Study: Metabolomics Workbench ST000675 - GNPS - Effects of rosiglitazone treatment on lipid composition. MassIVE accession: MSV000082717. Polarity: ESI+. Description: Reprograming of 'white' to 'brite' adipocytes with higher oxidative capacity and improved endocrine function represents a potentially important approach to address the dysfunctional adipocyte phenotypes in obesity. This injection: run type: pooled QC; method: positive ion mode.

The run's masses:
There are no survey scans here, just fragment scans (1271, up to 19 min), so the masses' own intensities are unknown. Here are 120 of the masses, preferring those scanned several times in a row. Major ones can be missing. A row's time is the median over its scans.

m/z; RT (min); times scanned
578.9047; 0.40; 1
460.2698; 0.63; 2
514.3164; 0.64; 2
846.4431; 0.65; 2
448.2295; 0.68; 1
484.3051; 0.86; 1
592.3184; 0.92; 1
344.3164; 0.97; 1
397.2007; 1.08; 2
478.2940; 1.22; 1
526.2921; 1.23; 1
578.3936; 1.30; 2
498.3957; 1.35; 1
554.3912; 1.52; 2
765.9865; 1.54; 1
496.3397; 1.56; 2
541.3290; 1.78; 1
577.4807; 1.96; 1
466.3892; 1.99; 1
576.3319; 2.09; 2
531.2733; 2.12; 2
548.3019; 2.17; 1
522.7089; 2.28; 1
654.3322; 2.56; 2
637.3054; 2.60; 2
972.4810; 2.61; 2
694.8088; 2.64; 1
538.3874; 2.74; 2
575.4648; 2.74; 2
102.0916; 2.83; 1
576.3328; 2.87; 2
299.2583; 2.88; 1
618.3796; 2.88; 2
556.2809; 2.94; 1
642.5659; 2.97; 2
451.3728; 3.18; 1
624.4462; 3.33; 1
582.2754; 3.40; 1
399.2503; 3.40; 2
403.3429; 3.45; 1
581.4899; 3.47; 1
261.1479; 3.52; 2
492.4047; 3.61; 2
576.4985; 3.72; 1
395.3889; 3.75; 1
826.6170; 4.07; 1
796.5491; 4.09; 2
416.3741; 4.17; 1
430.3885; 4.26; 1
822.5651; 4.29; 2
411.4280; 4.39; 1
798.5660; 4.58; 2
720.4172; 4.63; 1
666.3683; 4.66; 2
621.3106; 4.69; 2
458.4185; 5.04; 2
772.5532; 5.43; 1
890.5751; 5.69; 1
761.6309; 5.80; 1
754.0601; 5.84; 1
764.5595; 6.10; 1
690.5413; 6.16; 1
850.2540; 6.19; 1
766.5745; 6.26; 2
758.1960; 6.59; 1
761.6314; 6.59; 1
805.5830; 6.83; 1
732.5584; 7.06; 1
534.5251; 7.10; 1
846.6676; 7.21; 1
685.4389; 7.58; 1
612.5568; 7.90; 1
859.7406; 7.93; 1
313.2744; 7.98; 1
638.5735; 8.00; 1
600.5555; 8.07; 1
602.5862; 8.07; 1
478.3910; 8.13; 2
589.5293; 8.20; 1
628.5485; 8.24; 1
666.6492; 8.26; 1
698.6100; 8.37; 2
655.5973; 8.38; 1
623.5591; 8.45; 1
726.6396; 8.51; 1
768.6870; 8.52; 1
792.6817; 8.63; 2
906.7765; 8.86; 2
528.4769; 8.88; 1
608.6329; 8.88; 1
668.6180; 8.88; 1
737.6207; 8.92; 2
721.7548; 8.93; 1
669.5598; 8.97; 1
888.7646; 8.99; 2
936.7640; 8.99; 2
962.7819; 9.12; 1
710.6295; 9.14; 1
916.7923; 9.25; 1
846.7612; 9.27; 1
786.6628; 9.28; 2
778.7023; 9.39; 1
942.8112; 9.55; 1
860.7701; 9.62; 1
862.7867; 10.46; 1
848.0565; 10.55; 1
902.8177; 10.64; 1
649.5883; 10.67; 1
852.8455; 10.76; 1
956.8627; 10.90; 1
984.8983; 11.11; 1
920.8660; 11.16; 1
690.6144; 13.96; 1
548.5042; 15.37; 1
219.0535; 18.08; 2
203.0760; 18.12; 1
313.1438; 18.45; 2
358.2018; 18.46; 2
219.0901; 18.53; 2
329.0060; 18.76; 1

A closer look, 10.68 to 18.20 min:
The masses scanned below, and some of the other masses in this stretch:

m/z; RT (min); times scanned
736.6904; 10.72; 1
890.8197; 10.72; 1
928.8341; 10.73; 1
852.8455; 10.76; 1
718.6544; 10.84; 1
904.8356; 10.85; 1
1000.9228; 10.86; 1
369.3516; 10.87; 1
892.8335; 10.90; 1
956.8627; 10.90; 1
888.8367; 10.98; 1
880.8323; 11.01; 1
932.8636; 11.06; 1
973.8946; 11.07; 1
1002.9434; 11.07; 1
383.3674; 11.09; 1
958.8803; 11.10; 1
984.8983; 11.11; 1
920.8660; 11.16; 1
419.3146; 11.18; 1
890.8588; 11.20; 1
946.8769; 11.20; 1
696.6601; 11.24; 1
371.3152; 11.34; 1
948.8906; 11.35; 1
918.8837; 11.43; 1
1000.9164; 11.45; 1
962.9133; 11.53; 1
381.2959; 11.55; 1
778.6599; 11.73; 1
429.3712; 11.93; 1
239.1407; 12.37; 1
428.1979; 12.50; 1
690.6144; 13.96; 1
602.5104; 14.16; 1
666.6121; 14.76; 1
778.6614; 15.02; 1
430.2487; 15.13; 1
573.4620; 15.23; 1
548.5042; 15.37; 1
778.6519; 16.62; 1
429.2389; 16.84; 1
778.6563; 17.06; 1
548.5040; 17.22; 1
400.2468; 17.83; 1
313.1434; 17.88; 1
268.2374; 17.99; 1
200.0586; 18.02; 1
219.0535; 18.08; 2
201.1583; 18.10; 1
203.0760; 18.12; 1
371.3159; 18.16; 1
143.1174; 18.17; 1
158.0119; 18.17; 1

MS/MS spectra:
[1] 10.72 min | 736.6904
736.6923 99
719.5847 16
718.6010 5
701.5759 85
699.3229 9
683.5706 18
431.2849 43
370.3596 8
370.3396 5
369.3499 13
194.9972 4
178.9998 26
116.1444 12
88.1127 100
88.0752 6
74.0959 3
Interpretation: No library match. Formula: undetermined. Fragments with one fitting formula: 116.1444 C7H18N+, 88.1127 C5H14N+, 88.0752 C4H10NO+.

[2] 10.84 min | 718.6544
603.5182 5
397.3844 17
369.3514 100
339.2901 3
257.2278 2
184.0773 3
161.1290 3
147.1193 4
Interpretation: Fragments are those of a cholesteryl ester. Mass fits CE 22:4, C49H80O2, as [M+NH4]+.
Fragment ions: 369.3514 = C27H45+ | 397.3844 = C29H49+ | 603.5182 = C42H67O2+ (C7H17N lost)

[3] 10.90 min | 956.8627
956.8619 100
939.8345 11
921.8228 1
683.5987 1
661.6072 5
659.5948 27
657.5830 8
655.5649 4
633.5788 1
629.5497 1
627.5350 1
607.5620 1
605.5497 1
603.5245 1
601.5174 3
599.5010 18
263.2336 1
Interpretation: The ion is C61H114NO6+. (p = 1.00).
Fragment ions: 599.5010 = C39H67O4+ | 601.5174 = C39H69O4+ | 633.5788 = C41H77O4+ | 655.5649 = C43H75O4+ | 657.5830 = C43H77O4+ | 659.5948 = C43H79O4+ | 939.8345 = C61H111O6+ (NH3 lost) | 956.8619 = C61H114NO6+ (precursor)

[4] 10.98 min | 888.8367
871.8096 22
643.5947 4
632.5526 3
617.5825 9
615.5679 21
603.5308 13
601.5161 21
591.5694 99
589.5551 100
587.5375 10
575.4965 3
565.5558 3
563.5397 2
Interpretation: Ion formula probably C57H110NO5+.
Fragment ions: 587.5375 = C39H71O3+ | 589.5551 = C39H73O3+ | 591.5694 = C39H75O3+ | 615.5679 = C41H75O3+ | 871.8096 = C57H107O5+ (NH3 lost)

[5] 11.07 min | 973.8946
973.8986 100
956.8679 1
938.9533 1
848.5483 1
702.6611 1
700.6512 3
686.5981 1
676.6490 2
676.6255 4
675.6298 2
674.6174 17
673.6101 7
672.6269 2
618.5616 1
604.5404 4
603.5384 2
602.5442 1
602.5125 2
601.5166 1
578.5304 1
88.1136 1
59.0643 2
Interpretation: Ion formula probably C62H118NO6+. (p = 0.88) Likely class: Glycerolipids. What was isolated is the M+1 isotope of that ion.

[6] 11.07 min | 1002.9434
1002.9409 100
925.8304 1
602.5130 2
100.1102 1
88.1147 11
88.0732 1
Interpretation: Ion formula probably C64H124NO6+.

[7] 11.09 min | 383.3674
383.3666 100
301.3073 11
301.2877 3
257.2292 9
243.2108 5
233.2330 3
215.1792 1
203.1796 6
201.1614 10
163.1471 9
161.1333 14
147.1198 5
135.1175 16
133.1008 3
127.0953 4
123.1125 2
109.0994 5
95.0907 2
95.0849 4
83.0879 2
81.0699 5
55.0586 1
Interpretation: The ion is C28H47+. (p = 0.95). Likely class: Steroids and steroid derivatives.
Fragment ions: 81.0699 = C6H9+ | 95.0849 = C7H11+ | 133.1008 = C10H13+ | 135.1175 = C10H15+ | 161.1333 = C12H17+ | 163.1471 = C12H19+ | 203.1796 = C15H23+ (C13H24 lost) | 215.1792 = C16H23+ (C12H24 lost) | 243.2108 = C18H27+ (C10H20 lost) | 301.2877 = C22H37+ (C6H10 lost) | 383.3666 = C28H47+ (precursor)

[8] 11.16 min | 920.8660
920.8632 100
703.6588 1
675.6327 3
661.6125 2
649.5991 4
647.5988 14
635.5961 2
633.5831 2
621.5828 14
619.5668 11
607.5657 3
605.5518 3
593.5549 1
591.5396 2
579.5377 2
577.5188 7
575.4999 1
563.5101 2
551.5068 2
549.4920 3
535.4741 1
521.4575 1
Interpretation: The ion is C58H114NO6+. (p = 1.00).
Fragment ions: 521.4575 = C33H61O4+ | 535.4741 = C34H63O4+ | 549.4920 = C35H65O4+ | 551.5068 = C35H67O4+ | 577.5188 = C37H69O4+ | 579.5377 = C37H71O4+ | 591.5396 = C38H71O4+ | 593.5549 = C38H73O4+ | 605.5518 = C39H73O4+ | 607.5657 = C39H75O4+ | 619.5668 = C40H75O4+ | 621.5828 = C40H77O4+ | 633.5831 = C41H77O4+ | 635.5961 = C41H79O4+ | 647.5988 = C42H79O4+ | 661.6125 = C43H81O4+ | 675.6327 = C44H83O4+ | 703.6588 = C46H87O4+ | 920.8632 = C58H114NO6+ (precursor)

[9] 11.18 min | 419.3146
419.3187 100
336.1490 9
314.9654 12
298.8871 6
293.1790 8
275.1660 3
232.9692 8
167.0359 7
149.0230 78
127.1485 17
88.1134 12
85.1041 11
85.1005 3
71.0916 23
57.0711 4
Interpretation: Ion formula probably C26H43O4+. This spectrum alone may not be enough to confirm it. (p = 0.61).
Fragment ions: 57.0711 = C4H9+ | 85.1005 = C6H13+ | 127.1485 = C9H19+ | 149.0230 = C8H5O3+ | 419.3187 = C26H43O4+ (precursor)
Ranked candidates for C26H42O4 [M+H]+: Diisononyl phthalate, CC(C)CCCCCCOC(=O)c1ccccc1C(=O)OCCCCCCC(C)C: 21% | 2-(16-methylheptadecoxycarbonyl)benzoic acid, CC(C)CCCCCCCCCCCCCCCOC(=O)c1ccccc1C(=O)O: 3% | 2-octadecoxycarbonylbenzoic acid, CCCCCCCCCCCCCCCCCCOC(=O)c1ccccc1C(=O)O: 3% | Octyl decyl phthalate, CCCCCCCCCCOC(=O)c1ccccc1C(=O)OCCCCCCCC: 3% | other: 70%

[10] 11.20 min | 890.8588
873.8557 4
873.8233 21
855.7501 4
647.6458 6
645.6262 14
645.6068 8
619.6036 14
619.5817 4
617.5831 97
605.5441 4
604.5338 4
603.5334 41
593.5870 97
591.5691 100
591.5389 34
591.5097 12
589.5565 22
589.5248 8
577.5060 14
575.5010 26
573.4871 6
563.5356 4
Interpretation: Ion formula probably C57H112NO5+.
Fragment ions: 589.5565 = C39H73O3+ | 591.5389 = C38H71O4+ | 591.5691 = C39H75O3+ | 593.5870 = C39H77O3+ | 617.5831 = C41H77O3+ | 619.6036 = C41H79O3+ | 873.8233 = C57H109O5+ (NH3 lost)

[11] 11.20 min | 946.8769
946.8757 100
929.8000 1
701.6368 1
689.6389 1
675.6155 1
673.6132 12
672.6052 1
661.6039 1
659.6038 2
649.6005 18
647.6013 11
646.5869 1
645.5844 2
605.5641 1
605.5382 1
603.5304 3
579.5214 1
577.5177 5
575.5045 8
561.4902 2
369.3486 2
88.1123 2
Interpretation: Ion formula probably C60H116NO6+. A better scan would help confirm this. (p = 0.80).
Fragment ions: 561.4902 = C36H65O4+ | 575.5045 = C37H67O4+ | 577.5177 = C37H69O4+ | 645.5844 = C42H77O4+ | 647.6013 = C42H79O4+ | 659.6038 = C43H79O4+ | 673.6132 = C44H81O4+ | 946.8757 = C60H116NO6+ (precursor)

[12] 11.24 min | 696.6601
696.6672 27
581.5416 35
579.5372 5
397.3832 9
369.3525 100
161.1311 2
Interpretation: Tentatively the lipid CE 20:1 (C47H82O2, [M+NH4]+). (p = 0.93).
Fragment ions: 369.3525 = C27H45+ | 397.3832 = C29H49+ | 696.6672 = C47H86NO2+ (precursor)

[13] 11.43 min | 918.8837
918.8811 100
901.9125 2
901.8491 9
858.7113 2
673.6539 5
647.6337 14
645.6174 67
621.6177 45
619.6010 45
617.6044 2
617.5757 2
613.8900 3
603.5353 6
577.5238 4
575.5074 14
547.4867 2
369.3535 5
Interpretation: Ion formula probably C59H116NO5+.
Fragment ions: 369.3535 = C27H45+ | 577.5238 = C37H69O4+ | 619.6010 = C41H79O3+ | 621.6177 = C41H81O3+ | 645.6174 = C43H81O3+ | 647.6337 = C43H83O3+ | 673.6539 = C45H85O3+ | 918.8811 = C59H116NO5+ (precursor)

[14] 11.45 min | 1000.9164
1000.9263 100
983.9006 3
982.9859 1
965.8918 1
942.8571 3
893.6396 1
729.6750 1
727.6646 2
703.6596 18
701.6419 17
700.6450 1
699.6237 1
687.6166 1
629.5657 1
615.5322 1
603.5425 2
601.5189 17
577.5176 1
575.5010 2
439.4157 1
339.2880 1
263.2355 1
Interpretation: Ion formula probably C64H122NO6+.
Fragment ions: 575.5010 = C37H67O4+ | 601.5189 = C39H69O4+ | 615.5322 = C40H71O4+ | 701.6419 = C46H85O4+ | 703.6596 = C46H87O4+ | 727.6646 = C48H87O4+ | 942.8571 = C60H112NO6+ (C4H10 lost) | 983.9006 = C64H119O6+ (NH3 lost) | 1000.9263 = C64H122NO6+ (precursor)

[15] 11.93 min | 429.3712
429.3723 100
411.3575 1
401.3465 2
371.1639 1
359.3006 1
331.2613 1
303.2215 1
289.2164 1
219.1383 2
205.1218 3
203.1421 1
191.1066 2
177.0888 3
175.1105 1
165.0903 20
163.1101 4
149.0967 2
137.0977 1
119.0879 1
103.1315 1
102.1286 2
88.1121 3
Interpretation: The ion is C29H49O2+. A better scan would help confirm this. (p = 0.97).
Fragment ions: 149.0967 = C10H13O+ | 165.0903 = C10H13O2+ | 191.1066 = C12H15O2+ | 203.1421 = C14H19O+ | 205.1218 = C13H17O2+ | 219.1383 = C14H19O2+ | 289.2164 = C19H29O2+ (C10H20 lost) | 331.2613 = C22H35O2+ (C7H14 lost) | 429.3723 = C29H49O2+ (precursor)
Ranked candidates for C29H48O2 [M+H]+: Cc1c(C)c2c(c(C)c1O)C=CC(C)(CCCC(C)CCCC(C)CCCC(C)C)O2: 24% | C=C(C)C(CCC(C)CCCC(C)C)CCC1(C)CCc2c(C)c(O)c(C)c(C)c2O1: 4% | other: 72%

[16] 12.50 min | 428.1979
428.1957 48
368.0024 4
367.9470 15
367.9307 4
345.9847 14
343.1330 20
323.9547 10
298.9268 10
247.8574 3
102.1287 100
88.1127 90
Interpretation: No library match. Candidate ion formulas, none certain: C24H31NO4P+ 0.28; C26H26N3O3+ 0.12. Fragments with one fitting formula: 102.1287 C6H16N+, 88.1127 C5H14N+.

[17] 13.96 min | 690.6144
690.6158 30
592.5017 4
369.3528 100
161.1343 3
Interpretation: Tentatively the lipid CE 20:4 (C47H76O2, [M+NH4]+). (p = 0.65).
Fragment ions: 369.3528 = C27H45+ | 690.6158 = C47H80NO2+ (precursor)

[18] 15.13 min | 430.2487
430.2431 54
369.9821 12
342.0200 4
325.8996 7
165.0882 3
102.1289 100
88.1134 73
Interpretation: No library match. Candidate ion formulas, none certain: C27H32N3O2+ 0.13. Fragments with one fitting formula: 102.1289 C6H16N+, 88.1134 C5H14N+.

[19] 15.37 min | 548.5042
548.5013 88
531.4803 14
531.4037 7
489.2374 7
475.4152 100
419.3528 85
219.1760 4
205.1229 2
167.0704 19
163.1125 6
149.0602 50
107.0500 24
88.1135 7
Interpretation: The ion is C35H66NO3+. (p = 1.00).
Fragment ions: 107.0500 = C7H7O+ | 149.0602 = C9H9O2+ | 163.1125 = C11H15O+ | 167.0704 = C9H11O3+ | 419.3528 = C27H47O3+ (C8H19N lost) | 475.4152 = C31H55O3+ (C4H11N lost) | 531.4803 = C35H63O3+ (NH3 lost) | 548.5013 = C35H66NO3+ (precursor)

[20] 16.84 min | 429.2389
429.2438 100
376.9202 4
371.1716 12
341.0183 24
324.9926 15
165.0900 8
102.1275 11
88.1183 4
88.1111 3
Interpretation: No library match. Formula: undetermined. Fragments with one fitting formula: 102.1275 C6H16N+, 88.1111 C5H14N+.

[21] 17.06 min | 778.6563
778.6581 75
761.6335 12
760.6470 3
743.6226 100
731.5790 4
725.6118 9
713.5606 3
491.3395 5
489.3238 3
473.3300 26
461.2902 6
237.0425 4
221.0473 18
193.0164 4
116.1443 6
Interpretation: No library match. Formula: undetermined. Precursor loses NH3 to 761.6335, H2O + NH3 to 743.6226. Fragments with one fitting formula: 116.1443 C7H18N+.

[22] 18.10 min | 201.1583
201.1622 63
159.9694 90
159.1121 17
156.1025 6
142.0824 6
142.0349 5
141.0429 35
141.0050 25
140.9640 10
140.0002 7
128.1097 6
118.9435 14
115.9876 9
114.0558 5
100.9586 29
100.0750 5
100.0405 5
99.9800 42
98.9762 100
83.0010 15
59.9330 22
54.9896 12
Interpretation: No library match. Formula: undetermined. Precursor loses C3H6 to 159.1121.

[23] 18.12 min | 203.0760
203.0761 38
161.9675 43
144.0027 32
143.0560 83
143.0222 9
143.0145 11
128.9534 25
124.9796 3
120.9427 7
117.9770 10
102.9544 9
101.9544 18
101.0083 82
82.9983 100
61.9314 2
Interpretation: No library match. Formula: undetermined. Precursor loses C3H9N to 144.0027, C2H4O2 to 143.0560.

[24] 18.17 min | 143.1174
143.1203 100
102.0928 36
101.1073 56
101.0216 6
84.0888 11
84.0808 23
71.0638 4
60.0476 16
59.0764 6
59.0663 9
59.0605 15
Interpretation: The ion is C7H15N2O+. (p = 0.97).
Fragment ions: 59.0605 = C2H7N2+ (C5H8O lost) | 84.0808 = C5H10N+ (C2H5NO lost) | 101.1073 = C5H13N2+ (C2H2O lost) | 102.0928 = C5H12NO+ (C2H3N lost)

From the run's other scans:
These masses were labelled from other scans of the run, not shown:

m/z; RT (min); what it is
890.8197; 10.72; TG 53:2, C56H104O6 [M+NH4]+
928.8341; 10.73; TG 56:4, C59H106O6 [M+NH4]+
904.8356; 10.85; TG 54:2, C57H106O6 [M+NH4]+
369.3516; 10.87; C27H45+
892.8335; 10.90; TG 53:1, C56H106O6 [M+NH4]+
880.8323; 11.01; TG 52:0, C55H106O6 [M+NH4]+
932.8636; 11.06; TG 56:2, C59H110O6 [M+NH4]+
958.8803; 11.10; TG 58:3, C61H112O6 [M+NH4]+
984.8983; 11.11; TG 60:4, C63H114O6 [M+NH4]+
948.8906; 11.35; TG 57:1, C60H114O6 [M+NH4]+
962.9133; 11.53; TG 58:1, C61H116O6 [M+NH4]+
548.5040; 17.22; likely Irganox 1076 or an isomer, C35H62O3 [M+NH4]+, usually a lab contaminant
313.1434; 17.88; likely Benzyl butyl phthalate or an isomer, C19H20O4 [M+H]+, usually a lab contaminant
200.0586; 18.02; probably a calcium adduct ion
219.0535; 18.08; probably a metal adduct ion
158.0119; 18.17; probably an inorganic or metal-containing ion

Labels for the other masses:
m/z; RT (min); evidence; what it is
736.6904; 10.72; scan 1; no label
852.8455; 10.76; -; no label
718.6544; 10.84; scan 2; CE 22:4, C49H80O2 [M+NH4]+
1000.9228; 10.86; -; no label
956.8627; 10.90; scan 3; C61H114NO6+
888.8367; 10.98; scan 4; tentatively C57H110NO5+
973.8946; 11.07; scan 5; perhaps an isotope peak of C62H118NO6+
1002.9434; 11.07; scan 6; tentatively C64H124NO6+
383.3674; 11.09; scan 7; C28H47+
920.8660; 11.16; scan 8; C58H114NO6+
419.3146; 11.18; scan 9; tentatively C26H43O4+
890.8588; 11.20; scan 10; tentatively C57H112NO5+
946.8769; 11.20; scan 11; tentatively C60H116NO6+
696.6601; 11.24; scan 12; tentatively CE 20:1, C47H82O2 [M+NH4]+
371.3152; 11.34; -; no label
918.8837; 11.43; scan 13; tentatively C59H116NO5+
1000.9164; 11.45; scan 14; tentatively C64H122NO6+
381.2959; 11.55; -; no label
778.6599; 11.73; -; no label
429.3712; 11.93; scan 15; probably C29H49O2+
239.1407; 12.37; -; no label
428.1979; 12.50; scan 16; no label
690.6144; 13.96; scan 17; tentatively CE 20:4, C47H76O2 [M+NH4]+
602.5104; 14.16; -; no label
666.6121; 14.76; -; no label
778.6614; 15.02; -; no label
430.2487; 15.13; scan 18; no label
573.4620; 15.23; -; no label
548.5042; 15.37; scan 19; C35H66NO3+
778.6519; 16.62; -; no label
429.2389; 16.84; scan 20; no label
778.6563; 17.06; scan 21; no label
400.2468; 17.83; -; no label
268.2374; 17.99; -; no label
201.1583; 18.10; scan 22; no label
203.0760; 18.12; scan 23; no label
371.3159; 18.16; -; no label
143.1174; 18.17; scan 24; C7H15N2O+